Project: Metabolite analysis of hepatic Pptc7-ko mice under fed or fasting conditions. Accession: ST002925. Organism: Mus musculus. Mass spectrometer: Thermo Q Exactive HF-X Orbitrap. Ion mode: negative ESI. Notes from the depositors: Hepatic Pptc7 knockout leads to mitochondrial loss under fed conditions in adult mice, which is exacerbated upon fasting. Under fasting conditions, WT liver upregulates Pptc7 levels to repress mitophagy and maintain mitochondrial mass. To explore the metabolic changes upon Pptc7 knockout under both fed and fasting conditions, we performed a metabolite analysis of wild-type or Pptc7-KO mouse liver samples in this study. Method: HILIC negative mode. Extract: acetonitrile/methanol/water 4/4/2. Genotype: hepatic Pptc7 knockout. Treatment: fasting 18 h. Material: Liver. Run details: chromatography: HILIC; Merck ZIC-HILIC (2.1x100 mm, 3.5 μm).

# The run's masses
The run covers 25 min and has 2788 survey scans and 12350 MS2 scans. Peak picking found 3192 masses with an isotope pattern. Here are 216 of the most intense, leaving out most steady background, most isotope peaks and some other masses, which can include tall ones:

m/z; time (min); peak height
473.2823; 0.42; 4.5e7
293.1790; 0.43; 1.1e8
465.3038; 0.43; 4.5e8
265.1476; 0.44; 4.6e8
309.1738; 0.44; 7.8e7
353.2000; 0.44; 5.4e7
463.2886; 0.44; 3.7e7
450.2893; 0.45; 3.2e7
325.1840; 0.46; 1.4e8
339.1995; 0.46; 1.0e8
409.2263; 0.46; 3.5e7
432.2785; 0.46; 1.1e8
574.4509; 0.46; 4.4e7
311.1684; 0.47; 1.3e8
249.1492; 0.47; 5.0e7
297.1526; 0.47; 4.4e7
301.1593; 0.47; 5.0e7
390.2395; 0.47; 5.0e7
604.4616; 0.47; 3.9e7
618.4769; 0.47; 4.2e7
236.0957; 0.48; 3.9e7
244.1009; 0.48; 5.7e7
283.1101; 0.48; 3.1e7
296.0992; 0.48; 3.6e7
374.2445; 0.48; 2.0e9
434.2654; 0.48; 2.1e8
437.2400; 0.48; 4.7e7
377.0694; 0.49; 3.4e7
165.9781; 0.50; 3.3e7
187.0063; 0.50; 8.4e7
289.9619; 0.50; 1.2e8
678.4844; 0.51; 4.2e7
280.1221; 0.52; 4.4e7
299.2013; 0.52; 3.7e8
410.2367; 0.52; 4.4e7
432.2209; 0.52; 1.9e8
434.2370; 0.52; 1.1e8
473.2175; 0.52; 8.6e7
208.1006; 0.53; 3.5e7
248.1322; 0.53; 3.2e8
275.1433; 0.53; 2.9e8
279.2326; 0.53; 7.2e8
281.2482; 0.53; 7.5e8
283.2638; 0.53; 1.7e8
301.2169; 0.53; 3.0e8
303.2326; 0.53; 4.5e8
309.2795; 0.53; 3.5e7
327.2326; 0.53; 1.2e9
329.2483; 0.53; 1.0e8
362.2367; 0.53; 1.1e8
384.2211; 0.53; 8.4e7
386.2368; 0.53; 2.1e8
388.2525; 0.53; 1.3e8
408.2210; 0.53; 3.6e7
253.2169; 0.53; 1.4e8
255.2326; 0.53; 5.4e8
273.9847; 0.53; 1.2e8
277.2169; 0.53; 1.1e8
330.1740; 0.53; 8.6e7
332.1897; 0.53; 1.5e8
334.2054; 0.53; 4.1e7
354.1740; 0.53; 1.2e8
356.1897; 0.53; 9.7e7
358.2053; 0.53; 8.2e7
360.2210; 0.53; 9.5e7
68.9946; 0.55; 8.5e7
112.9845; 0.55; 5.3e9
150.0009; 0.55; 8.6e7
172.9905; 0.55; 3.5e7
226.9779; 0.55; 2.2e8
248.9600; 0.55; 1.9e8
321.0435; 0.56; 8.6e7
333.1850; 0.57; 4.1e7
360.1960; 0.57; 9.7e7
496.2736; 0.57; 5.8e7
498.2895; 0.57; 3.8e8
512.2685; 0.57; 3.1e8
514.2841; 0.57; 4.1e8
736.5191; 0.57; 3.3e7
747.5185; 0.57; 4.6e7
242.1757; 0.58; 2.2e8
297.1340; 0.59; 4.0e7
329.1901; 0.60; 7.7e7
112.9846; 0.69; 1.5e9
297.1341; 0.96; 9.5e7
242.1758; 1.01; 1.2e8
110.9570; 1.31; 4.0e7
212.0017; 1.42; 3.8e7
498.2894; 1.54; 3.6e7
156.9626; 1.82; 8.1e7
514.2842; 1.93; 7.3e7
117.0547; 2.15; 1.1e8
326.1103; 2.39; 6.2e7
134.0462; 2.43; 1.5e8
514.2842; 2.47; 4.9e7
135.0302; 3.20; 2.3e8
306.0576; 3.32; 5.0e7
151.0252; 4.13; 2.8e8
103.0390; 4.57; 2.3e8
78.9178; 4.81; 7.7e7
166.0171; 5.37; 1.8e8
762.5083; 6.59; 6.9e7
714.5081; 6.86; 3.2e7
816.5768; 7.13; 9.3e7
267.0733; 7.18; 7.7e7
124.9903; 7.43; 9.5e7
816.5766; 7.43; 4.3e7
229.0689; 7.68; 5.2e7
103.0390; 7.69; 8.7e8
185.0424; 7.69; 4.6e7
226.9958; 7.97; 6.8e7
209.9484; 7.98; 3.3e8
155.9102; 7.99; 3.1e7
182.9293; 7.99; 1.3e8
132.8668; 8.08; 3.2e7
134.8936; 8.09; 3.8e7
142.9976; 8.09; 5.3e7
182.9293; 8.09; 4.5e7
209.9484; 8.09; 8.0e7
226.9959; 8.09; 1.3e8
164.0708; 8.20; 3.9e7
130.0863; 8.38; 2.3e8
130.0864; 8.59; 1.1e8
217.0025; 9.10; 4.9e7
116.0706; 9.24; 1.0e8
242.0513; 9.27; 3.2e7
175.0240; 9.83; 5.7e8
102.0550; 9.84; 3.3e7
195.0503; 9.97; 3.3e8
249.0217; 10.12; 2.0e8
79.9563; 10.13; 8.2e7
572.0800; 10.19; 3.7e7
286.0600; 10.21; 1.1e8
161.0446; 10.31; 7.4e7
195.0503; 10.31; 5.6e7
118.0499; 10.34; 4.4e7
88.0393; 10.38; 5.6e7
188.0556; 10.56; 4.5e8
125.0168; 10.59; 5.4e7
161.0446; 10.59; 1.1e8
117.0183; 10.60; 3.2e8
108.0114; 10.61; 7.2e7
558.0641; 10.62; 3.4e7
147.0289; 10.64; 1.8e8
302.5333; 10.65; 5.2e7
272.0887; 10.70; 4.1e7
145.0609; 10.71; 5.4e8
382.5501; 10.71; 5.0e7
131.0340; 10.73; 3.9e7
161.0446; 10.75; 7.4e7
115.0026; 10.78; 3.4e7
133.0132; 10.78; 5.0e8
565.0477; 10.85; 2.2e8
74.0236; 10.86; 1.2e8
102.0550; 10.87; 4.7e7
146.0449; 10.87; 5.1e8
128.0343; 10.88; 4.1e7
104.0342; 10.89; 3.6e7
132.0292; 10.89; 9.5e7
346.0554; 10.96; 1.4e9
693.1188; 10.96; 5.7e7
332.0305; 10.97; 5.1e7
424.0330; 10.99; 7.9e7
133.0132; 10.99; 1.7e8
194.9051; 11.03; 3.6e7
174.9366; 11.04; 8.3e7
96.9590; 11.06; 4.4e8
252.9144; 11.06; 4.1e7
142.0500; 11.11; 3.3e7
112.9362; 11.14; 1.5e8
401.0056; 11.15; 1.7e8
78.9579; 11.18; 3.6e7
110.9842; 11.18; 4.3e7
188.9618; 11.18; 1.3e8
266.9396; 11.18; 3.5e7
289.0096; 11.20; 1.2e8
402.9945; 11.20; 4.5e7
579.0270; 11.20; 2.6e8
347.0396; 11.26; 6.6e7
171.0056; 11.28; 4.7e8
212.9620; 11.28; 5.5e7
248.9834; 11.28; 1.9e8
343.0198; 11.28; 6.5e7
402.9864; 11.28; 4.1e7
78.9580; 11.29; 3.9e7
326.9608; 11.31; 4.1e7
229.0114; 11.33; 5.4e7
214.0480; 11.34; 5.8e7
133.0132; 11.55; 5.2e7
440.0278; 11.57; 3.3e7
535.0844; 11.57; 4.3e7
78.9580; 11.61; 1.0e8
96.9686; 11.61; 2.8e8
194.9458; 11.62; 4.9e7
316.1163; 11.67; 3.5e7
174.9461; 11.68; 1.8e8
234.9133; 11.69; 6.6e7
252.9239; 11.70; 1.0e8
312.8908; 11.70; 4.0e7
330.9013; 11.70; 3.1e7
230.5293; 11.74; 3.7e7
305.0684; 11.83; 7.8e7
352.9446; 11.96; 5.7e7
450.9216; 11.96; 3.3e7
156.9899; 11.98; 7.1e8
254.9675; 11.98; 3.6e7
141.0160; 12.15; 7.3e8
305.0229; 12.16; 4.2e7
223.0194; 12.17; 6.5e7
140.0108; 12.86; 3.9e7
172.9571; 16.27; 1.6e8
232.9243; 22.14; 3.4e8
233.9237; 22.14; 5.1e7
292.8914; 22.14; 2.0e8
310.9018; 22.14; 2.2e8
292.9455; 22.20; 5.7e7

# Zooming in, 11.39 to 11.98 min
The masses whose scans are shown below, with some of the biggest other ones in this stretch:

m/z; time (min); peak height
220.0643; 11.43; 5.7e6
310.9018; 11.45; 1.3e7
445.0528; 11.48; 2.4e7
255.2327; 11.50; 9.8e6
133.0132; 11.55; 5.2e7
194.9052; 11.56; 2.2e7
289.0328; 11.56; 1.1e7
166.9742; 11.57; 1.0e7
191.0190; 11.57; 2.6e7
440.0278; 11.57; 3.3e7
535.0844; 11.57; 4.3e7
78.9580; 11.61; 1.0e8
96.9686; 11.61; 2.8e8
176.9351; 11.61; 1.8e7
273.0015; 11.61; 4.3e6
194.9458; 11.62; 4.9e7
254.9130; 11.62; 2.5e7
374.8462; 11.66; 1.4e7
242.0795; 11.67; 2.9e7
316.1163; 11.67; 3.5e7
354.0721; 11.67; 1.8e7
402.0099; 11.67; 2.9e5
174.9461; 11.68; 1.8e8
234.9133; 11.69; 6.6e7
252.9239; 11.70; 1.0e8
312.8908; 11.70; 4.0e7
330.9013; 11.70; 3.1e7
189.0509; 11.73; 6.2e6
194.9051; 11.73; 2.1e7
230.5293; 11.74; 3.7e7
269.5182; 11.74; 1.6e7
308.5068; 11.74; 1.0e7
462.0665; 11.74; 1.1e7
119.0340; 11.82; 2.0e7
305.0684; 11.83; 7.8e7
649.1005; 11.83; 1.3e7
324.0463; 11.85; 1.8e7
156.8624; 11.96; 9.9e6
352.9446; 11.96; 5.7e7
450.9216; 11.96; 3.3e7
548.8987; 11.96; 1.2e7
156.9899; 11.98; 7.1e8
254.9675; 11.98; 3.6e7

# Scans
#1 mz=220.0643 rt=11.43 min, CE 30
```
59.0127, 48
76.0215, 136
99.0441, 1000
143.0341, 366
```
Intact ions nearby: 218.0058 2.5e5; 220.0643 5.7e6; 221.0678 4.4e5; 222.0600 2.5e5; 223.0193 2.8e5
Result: Ion C8H14NO4S-, likely [M-H]- of C8H15NO4S; structure open. Estimated probability 0.77.
Fragment ions:
- 143.0341: C6H7O4-
- 99.0441: C5H7O2-
- 76.0215: C2H6NS-
- 59.0127: C2H3O2-

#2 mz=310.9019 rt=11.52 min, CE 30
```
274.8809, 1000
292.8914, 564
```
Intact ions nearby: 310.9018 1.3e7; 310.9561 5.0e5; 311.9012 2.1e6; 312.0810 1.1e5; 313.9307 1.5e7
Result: Reads as inorganic or metal-containing ion. A better scan would help confirm this. Estimated probability 0.78.

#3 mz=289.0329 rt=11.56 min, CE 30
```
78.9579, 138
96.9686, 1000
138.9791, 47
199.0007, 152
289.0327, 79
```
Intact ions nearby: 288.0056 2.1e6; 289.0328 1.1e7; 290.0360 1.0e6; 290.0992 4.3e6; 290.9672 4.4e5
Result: [M-H]- of C7H15O10P; best candidate, uncertain: Sedoheptulose 7-phosphate, O=C(CO)C(O)C(O)C(O)C(O)COP(=O)(O)O. Estimated probability 0.55. Class: Organooxygen compounds.
Fragment ions:
- 289.0327: C7H14O10P- precursor
- 199.0007: C4H8O7P-
- 138.9791: C2H4O5P-
- 96.9686: H2O4P-
- 78.9579: O3P-
Structure candidates for C7H15O10P [M-H]-, most likely first:
- Sedoheptulose 7-phosphate, O=C(CO)C(O)C(O)C(O)C(O)COP(=O)(O)O, p=0.55
- O=P(O)(O)OCC1OC(O)(CO)C(O)C(O)C1O, p=0.05
- other, p=0.40

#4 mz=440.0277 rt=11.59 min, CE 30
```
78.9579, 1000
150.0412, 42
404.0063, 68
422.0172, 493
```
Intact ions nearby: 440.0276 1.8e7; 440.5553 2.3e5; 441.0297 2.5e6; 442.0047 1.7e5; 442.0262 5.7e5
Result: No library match. No confident formula.

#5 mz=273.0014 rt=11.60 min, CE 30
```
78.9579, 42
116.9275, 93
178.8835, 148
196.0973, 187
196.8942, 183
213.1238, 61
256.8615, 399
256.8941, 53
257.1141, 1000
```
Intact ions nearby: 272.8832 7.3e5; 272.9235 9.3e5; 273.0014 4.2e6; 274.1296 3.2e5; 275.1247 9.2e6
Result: Ion formula C6H10O10P-; adduct and structure open. A better scan would help confirm this. Some main peaks are unassigned, so the spectrum may be mixed.

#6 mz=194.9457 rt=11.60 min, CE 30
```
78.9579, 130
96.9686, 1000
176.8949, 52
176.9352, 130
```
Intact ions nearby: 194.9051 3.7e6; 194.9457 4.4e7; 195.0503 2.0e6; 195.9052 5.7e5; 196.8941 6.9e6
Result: Reads as inorganic or metal-containing ion. Estimated probability 0.80.

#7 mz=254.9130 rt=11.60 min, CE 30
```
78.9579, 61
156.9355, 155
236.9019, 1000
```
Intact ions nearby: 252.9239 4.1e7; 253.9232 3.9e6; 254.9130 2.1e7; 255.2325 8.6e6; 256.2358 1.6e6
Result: Reads as inorganic or metal-containing ion. Estimated probability 0.80.

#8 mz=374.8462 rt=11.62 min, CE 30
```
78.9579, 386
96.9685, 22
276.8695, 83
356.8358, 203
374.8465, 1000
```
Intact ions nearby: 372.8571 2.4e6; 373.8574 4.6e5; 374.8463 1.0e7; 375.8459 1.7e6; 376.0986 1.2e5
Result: Reads as inorganic or metal-containing ion. Estimated probability 0.80.

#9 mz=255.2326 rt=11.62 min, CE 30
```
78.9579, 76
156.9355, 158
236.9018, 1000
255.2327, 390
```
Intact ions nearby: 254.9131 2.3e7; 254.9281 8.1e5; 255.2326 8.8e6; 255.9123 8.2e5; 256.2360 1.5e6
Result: Ion formula C16H31O2-; adduct and structure open. Some main peaks are unassigned, so the spectrum may be mixed. The spectrum may be mixed.

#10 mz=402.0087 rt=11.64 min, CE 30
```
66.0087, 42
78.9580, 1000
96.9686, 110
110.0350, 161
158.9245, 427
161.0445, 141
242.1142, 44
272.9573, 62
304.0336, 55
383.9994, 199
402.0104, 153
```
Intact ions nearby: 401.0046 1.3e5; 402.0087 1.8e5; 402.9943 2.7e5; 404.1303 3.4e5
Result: Level 2: Cytidine 5'-diphosphate | C9H15N3O11P2 | [M-H]- | Nc1ccn(C2OC(COP(=O)(O)OP(=O)(O)O)C(O)C2O)c(=O)n1. Class: Nucleosides, nucleotides, and analogues > Pyrimidine nucleotides.
Fragment ions:
- 402.0104: C9H14N3O11P2- precursor
- 383.9994: C9H12N3O10P2-
- 304.0336: C9H11N3O7P- from *P(=O)(O)OCC1OC(n2ccc(N)nc2=O)C(O)C1O
- 110.0350: C4H4N3O- from *n1ccc(N)nc1=O
- 96.9686: H2O4P- dihydrogen phosphate
- 78.9580: O3P- metaphosphate

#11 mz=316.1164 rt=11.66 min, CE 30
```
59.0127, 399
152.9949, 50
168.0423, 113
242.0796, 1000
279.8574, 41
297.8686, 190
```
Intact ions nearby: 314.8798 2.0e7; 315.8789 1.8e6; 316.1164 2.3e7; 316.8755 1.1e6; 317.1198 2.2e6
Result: Glycero-3-phosphocholine, C[N+](C)(C)CCOP(=O)([O-])OCC(O)CO; C8H20NO6P, [M+CH3COO]-. No standard was run. Estimated probability 0.96. Class: Glycerophospholipids.
Fragment ions:
- 242.0796: C7H17NO6P- from *[N+](C)(C)CCOP(=O)([O-])OCC(O)CO
- 168.0423: C4H11NO4P-
- 152.9949: C3H6O5P- glycerophosphate minus water
- 59.0127: C2H3O2-
Structure candidates for C8H20NO6P [M+CH3COO]-, most likely first:
- Glycero-3-phosphocholine, C[N+](C)(C)CCOP(=O)([O-])OCC(O)CO, p=0.96
- other, p=0.04

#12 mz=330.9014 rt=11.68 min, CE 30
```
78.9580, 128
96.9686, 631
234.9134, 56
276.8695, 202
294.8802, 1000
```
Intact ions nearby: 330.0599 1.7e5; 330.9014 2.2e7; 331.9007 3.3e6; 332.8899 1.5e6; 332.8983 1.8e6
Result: Reads as inorganic or metal-containing ion. Estimated probability 0.80.

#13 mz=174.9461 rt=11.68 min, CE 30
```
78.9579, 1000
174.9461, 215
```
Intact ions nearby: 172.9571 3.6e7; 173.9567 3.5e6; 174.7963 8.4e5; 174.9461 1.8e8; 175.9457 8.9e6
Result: Reads as inorganic or metal-containing ion. Estimated probability 0.80.

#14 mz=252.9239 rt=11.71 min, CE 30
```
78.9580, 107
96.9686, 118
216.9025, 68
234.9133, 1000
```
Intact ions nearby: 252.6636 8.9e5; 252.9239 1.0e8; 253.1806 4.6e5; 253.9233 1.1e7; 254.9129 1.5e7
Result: Reads as inorganic or metal-containing ion. Estimated probability 0.80.

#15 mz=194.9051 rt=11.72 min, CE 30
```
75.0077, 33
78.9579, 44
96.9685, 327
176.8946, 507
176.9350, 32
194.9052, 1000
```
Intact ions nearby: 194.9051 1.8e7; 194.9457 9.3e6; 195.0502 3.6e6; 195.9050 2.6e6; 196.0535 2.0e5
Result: Reads as inorganic or metal-containing ion. Estimated probability 0.80.

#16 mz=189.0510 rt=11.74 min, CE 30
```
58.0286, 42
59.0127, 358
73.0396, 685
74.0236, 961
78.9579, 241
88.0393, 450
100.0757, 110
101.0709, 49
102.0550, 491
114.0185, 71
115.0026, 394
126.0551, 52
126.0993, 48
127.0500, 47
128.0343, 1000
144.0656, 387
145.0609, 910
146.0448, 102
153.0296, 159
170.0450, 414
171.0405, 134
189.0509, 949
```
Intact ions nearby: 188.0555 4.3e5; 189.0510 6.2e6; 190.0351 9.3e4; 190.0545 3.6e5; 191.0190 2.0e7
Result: [M-H]- of C6H10N2O5; a weak lead is Glycyl-dl-aspartic acid, NCC(=O)NC(CC(=O)O)C(=O)O or something close to it. Estimated probability 0.57. Class: Carboxylic acids and derivatives.
Fragment ions:
- 189.0509: C6H9N2O5- precursor
- 171.0405: C6H7N2O4-
- 153.0296: C6H5N2O3-
- 146.0448: C5H8NO4-
- 145.0609: C5H9N2O3-
- 128.0343: C5H6NO3-
- 127.0500: C5H7N2O2-
- 115.0026: C4H3O4-
- 114.0185: C4H4NO3-
- 102.0550: C4H8NO2-
- 101.0709: C4H9N2O-
- 88.0393: C3H6NO2-
- 74.0236: C2H4NO2-
- 73.0396: C2H5N2O-
- 59.0127: C2H3O2-
- 58.0286: C2H4NO-

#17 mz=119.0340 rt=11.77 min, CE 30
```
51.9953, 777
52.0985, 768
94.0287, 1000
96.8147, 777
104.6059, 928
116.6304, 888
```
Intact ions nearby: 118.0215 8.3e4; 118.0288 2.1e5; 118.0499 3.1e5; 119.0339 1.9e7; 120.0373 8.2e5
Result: Tentative composition C4H7O4-. This ion alone may not settle the call. Some main peaks are unassigned, so the spectrum may be mixed.

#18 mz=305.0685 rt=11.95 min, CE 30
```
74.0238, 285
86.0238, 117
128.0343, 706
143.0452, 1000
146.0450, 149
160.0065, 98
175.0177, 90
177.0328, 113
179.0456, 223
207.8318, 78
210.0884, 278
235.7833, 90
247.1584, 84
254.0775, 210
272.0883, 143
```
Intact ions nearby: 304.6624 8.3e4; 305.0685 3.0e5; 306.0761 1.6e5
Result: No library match. No confident formula.

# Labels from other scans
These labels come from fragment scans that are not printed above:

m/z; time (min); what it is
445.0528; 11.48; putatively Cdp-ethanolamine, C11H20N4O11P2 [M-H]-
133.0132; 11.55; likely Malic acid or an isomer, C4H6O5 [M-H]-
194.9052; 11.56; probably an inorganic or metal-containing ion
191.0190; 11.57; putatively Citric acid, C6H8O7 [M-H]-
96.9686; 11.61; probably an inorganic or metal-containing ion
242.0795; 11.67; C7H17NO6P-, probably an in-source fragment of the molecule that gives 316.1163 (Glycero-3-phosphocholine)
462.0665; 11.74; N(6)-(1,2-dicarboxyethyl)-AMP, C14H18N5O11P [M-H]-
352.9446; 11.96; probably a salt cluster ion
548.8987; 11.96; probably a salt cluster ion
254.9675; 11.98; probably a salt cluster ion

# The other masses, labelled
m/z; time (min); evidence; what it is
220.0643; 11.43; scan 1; probably C8H15NO4S [M-H]-
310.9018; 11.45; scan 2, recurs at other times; probably an inorganic or metal-containing ion (perhaps background, or a peak's tail)
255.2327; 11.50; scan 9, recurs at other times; probably C16H31O2- (the spectrum may be mixed) (perhaps background, or a peak's tail)
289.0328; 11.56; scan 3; tentatively Sedoheptulose 7-phosphate, C7H15O10P [M-H]-
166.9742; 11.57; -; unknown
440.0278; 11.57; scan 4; unknown
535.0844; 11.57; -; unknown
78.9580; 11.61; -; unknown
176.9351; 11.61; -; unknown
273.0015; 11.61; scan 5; probably C6H10O10P- (the spectrum may be mixed)
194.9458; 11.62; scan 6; probably an inorganic or metal-containing ion
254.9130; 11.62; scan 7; probably an inorganic or metal-containing ion
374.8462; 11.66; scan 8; probably an inorganic or metal-containing ion
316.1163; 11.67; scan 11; Glycero-3-phosphocholine, C8H20NO6P [M+CH3COO]-
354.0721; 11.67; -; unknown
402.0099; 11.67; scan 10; putatively Cytidine 5'-diphosphate, C9H15N3O11P2 [M-H]-
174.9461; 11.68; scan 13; probably an inorganic or metal-containing ion
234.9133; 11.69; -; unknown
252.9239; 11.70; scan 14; probably an inorganic or metal-containing ion
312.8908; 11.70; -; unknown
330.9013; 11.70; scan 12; probably an inorganic or metal-containing ion
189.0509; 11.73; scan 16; tentatively Glycyl-dl-aspartic acid or an isomer, C6H10N2O5 [M-H]-
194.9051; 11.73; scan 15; probably an inorganic or metal-containing ion
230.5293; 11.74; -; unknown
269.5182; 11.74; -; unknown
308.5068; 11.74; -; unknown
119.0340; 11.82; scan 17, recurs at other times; tentatively C4H7O4- (the spectrum may be mixed) (perhaps background, or a peak's tail)
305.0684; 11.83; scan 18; unknown
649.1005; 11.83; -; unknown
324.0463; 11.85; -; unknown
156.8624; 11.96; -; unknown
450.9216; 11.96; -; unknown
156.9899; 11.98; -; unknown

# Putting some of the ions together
- At 11.67 min, 2 masses probably come from one molecule, Glycero-3-phosphocholine (C8H20NO6P): 316.1163 [M+CH3COO]- and 242.0795 fragment.